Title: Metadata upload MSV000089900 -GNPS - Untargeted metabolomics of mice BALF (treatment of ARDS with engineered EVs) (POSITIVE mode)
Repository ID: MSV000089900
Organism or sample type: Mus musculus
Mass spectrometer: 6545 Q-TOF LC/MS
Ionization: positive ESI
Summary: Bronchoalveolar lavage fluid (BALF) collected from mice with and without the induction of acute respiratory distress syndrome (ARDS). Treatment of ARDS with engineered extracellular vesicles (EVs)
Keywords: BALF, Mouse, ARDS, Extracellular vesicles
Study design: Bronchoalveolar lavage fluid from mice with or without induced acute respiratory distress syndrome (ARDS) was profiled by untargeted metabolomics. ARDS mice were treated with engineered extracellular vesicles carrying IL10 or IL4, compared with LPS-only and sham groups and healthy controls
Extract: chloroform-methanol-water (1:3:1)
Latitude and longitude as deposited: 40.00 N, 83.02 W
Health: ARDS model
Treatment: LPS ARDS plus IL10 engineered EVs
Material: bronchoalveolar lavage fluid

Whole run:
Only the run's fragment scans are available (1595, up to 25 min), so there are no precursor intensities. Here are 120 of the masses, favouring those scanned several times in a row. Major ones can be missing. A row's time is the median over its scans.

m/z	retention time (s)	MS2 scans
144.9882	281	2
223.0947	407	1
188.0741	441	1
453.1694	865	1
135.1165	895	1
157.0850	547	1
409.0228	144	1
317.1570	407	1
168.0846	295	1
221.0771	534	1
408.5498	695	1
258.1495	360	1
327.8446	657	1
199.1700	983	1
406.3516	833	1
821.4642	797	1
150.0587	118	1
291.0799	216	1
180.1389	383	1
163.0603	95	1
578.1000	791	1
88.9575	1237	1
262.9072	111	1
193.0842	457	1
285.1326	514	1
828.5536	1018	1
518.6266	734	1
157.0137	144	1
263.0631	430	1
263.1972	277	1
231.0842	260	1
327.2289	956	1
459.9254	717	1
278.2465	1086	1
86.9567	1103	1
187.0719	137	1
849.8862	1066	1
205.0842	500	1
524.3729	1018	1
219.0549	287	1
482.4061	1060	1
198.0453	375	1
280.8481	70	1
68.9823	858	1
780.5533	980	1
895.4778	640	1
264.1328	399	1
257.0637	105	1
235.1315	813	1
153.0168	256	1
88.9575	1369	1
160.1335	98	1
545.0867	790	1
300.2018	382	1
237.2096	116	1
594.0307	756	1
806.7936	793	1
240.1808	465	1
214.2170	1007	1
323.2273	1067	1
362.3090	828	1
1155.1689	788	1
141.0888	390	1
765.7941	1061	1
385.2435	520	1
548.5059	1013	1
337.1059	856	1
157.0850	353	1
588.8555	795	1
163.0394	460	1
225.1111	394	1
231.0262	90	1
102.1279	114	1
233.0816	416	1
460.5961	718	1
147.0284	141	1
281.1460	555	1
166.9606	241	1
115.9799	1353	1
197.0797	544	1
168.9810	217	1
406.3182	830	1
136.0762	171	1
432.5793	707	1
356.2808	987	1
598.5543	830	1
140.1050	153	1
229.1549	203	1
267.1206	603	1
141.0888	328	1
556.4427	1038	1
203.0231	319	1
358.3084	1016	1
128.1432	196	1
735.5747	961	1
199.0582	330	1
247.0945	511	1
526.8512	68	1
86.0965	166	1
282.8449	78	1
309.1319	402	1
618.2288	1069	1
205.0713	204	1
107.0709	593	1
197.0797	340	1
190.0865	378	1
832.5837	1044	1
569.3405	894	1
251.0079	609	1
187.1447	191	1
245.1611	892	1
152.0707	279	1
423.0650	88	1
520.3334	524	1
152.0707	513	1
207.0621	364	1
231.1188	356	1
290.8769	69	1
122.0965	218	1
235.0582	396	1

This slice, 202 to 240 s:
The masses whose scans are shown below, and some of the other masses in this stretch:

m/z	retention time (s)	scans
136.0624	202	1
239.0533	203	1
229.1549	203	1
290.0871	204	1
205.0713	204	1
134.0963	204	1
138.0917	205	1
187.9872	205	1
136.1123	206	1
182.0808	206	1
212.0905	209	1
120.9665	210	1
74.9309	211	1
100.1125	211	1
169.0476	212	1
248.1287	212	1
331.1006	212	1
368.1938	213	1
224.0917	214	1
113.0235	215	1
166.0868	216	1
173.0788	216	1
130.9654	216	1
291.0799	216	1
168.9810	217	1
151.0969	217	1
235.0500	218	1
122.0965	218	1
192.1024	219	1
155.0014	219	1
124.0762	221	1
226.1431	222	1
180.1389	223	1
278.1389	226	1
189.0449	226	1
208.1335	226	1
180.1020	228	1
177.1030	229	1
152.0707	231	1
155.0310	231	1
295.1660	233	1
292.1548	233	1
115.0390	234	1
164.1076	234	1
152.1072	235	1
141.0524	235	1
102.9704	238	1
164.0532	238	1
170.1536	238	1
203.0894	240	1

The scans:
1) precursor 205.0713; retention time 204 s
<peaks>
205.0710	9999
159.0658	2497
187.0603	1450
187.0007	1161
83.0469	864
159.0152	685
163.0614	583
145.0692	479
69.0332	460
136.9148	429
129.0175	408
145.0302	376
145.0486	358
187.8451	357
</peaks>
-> Mass differences fit H2O to 187.0603, C2H2O to 163.0614, CH2O2 to 159.0658, C2H4O2 to 145.0486. Best ion formula, uncertain: C8H13O6+.

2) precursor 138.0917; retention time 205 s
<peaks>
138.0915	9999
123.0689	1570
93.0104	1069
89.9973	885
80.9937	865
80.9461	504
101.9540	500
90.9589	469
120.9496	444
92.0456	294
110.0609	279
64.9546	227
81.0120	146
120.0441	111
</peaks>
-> Mass differences fit C2H4 to 110.0609. Likely formula C8H11NO ([M+H]+, ion C8H12NO+).

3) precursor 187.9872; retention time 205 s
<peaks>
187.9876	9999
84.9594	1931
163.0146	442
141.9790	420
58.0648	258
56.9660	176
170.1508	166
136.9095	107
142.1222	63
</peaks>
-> Likely inorganic or metal-containing ion. This scan alone may not settle the call.

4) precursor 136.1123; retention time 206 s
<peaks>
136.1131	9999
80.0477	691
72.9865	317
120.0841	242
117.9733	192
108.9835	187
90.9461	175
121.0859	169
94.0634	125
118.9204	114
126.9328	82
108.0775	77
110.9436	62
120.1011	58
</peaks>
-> Best ion formula, uncertain: C9H14N+.

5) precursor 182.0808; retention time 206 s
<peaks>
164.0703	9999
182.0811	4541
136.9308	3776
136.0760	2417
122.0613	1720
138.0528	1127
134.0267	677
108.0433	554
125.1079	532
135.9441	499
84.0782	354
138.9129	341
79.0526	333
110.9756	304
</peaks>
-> Mass differences fit H2O to 164.0703, CH2O2 to 136.0760. Best ion formula, uncertain: C9H12NO3+. This spectrum alone may not be enough to confirm it.

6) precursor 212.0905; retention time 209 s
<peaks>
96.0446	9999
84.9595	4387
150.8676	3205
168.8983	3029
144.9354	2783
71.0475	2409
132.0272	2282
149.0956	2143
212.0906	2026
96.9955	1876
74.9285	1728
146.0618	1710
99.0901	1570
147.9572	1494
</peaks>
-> No confident formula. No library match.

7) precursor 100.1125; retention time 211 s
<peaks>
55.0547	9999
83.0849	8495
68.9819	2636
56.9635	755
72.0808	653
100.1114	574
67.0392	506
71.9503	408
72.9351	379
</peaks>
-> The ion is C6H14N+. Class: Organonitrogen compounds.

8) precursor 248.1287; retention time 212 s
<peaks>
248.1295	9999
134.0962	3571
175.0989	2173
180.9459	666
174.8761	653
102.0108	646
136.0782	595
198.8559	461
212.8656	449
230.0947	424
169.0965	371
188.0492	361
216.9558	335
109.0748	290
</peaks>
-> Likely formula C14H17NO3 ([M+H]+, ion C14H18NO3+).

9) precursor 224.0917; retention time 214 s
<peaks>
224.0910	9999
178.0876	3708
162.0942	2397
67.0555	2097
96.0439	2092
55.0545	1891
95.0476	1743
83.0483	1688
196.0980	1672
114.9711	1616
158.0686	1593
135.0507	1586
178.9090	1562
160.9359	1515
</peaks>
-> Mass differences fit C5H7NO3 to 95.0476. Best ion formula, uncertain: C11H14NO4+.

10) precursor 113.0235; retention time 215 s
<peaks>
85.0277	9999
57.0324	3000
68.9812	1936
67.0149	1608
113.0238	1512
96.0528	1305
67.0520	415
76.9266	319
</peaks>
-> Mass differences fit CO to 85.0277. Best ion formula, uncertain: C5H5O3+. This spectrum alone may not be enough to confirm it.

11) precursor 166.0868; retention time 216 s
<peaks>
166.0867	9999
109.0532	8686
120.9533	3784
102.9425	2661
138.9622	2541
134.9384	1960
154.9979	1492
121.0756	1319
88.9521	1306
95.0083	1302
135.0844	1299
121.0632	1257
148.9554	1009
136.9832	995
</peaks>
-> Likely formula C9H11NO2 ([M+H]+, ion C9H12NO2+).

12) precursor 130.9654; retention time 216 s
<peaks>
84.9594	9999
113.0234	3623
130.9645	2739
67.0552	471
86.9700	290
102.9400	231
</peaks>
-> Mass differences fit CH2O2 to 84.9594. No confident formula. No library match.

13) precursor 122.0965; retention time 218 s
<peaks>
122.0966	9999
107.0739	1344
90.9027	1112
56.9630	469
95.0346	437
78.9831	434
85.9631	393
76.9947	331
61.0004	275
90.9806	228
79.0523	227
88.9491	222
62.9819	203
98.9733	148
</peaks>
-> Likely formula C8H11N ([M+H]+, ion C8H12N+).

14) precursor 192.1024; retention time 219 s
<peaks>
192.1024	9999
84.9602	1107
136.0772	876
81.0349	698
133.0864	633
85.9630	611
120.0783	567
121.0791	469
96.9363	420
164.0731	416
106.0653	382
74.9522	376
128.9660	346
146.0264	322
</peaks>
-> Best ion formula, uncertain: C11H14NO2+.

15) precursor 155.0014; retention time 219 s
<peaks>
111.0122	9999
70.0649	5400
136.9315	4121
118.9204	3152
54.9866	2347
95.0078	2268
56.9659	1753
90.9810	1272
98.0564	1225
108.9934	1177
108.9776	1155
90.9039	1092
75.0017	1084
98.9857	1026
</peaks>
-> Mass differences fit CO2 to 111.0122. No confident formula. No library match.

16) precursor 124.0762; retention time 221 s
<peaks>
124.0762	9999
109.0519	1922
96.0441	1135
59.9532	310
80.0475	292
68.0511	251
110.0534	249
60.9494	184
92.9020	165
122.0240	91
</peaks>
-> Mass differences fit C2H4 to 96.0441. Best ion formula, uncertain: C7H10NO+. This spectrum alone may not be enough to confirm it.

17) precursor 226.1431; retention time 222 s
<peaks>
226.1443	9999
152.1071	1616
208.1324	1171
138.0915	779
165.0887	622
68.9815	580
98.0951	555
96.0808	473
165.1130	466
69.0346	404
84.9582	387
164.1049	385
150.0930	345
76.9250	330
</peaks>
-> Mass differences fit H2O to 208.1324. Ranked ion formulas (unconfirmed): C12H20NO3+, score 0.52. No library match.

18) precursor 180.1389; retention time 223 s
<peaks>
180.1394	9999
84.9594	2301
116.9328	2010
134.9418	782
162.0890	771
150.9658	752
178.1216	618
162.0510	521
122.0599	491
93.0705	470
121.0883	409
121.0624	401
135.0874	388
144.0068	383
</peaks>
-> Assigned ions: 122.0599 C7H8NO+, 93.0705 C7H9+. Best ion formula, uncertain: C11H18NO+.

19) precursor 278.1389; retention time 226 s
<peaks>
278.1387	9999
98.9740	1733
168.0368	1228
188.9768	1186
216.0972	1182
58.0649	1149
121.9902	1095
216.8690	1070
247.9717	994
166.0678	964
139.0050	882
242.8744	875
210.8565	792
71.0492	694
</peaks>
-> No confident formula. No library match.

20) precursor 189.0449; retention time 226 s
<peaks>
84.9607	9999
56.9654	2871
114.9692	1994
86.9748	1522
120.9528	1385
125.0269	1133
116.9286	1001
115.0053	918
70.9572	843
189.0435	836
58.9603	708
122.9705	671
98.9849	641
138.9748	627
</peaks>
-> Probably not a sample metabolite as such: calcium adduct ion, CaC6H13O4+.

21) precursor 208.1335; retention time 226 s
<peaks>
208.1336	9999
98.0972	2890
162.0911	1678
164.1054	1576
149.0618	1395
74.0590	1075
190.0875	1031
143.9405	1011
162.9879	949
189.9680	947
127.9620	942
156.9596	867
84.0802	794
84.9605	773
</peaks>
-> Mass differences fit C2H6O to 162.0911. Assigned product ions: 162.0911 C10H12NO+, 98.0972 C6H12N+. The ion is C12H18NO2+.

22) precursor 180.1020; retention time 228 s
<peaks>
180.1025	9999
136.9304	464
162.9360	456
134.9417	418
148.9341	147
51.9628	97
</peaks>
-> Best ion formula, uncertain: C10H14NO2+.

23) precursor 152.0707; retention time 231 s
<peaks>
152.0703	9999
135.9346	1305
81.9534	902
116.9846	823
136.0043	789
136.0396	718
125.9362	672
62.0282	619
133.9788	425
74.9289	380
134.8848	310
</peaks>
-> Likely formula C8H9NO2 ([M+H]+, ion C8H10NO2+).

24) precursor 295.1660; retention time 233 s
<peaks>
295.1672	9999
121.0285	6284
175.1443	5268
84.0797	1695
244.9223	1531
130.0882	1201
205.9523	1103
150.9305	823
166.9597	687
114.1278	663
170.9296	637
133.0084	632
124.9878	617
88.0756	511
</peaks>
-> Likely formula C15H22N2O4 ([M+H]+, ion C15H23N2O4+).

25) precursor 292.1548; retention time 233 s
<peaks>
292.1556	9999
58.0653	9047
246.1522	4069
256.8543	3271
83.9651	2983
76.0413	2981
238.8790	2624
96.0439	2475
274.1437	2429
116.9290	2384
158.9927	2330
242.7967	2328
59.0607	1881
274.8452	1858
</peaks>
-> Mass differences fit H2O to 274.1437. Best ion formula, uncertain: C16H22NO4+. Some main peaks are unassigned, so the spectrum may be mixed.

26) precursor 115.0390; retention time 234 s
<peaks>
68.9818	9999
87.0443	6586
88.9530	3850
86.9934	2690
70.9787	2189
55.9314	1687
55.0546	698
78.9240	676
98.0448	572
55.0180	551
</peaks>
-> Mass differences fit CO to 87.0443. Likely formula C5H6O3 ([M+H]+, ion C5H7O3+). Some main peaks are unassigned, so the spectrum may be mixed.

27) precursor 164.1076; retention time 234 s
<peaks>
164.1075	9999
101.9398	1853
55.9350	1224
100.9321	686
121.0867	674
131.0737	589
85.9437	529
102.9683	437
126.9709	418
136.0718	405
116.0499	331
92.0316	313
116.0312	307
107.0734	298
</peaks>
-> Best ion formula, uncertain: C10H14NO+.

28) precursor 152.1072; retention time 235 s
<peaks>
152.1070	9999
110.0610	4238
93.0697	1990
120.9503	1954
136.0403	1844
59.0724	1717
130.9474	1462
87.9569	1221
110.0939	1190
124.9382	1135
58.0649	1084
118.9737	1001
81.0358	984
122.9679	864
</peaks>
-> Mass differences fit C3H6 to 110.0610. Likely formula C9H13NO ([M+H]+, ion C9H14NO+).

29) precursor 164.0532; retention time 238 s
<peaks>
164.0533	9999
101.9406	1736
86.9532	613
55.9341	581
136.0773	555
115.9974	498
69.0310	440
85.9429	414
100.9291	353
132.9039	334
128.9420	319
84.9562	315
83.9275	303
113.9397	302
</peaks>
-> No confident formula. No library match.

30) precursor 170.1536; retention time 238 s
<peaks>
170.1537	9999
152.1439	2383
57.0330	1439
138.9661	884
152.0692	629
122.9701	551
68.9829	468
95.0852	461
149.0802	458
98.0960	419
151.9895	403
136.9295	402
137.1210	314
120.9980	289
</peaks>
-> Mass differences fit H2O to 152.1439. Best ion formula, uncertain: C10H20NO+.
Chance of each structure for C10H19NO [M+H]+: Lupinine, OCC1CCCN2CCCCC12 22%; 2-azaspiro[5.5]undecan-7-ol, OC1CCCCC12CCCNC2 5%; none of these 73%

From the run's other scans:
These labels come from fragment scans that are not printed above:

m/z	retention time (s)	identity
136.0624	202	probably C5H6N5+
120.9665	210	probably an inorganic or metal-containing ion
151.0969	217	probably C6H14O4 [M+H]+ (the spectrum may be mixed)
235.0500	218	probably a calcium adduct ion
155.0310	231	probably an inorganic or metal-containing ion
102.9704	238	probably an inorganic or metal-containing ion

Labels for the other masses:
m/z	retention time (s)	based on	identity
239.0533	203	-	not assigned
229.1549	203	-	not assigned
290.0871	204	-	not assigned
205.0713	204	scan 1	tentatively C8H13O6+
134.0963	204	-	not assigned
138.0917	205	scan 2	probably C8H11NO [M+H]+
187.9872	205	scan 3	probably an inorganic or metal-containing ion
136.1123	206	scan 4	tentatively C9H14N+
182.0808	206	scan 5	tentatively C9H12NO3+
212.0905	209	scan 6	not assigned
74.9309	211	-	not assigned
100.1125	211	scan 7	C6H14N+
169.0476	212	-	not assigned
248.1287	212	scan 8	probably C14H17NO3 [M+H]+
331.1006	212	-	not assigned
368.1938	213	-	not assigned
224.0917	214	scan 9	tentatively C11H14NO4+
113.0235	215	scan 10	tentatively C5H5O3+
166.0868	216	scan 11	probably C9H11NO2 [M+H]+
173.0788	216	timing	probably [M+Na]+ of the molecule that gives 151.0969 (C6H14O4)
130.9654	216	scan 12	not assigned
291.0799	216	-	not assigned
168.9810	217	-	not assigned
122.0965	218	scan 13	probably C8H11N [M+H]+
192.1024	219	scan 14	tentatively C11H14NO2+
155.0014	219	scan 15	not assigned
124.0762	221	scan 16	tentatively C7H10NO+
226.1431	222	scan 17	not assigned
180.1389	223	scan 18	tentatively C11H18NO+
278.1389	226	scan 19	not assigned
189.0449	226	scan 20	probably a calcium adduct ion
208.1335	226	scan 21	probably C12H18NO2+
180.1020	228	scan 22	tentatively C10H14NO2+
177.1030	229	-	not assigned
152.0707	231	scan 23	probably C8H9NO2 [M+H]+
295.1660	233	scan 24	probably C15H22N2O4 [M+H]+
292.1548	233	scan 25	tentatively C16H22NO4+ (the spectrum may be mixed)
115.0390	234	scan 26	probably C5H6O3 [M+H]+ (the spectrum may be mixed)
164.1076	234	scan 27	tentatively C10H14NO+
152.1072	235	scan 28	probably C9H13NO [M+H]+
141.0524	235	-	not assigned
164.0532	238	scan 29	not assigned
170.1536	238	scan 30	tentatively C10H20NO+
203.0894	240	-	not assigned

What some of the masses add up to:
- At 217 s, 2 masses probably come from one molecule, C6H14O4: 151.0969 [M+H]+ and 173.0788 [M+Na]+.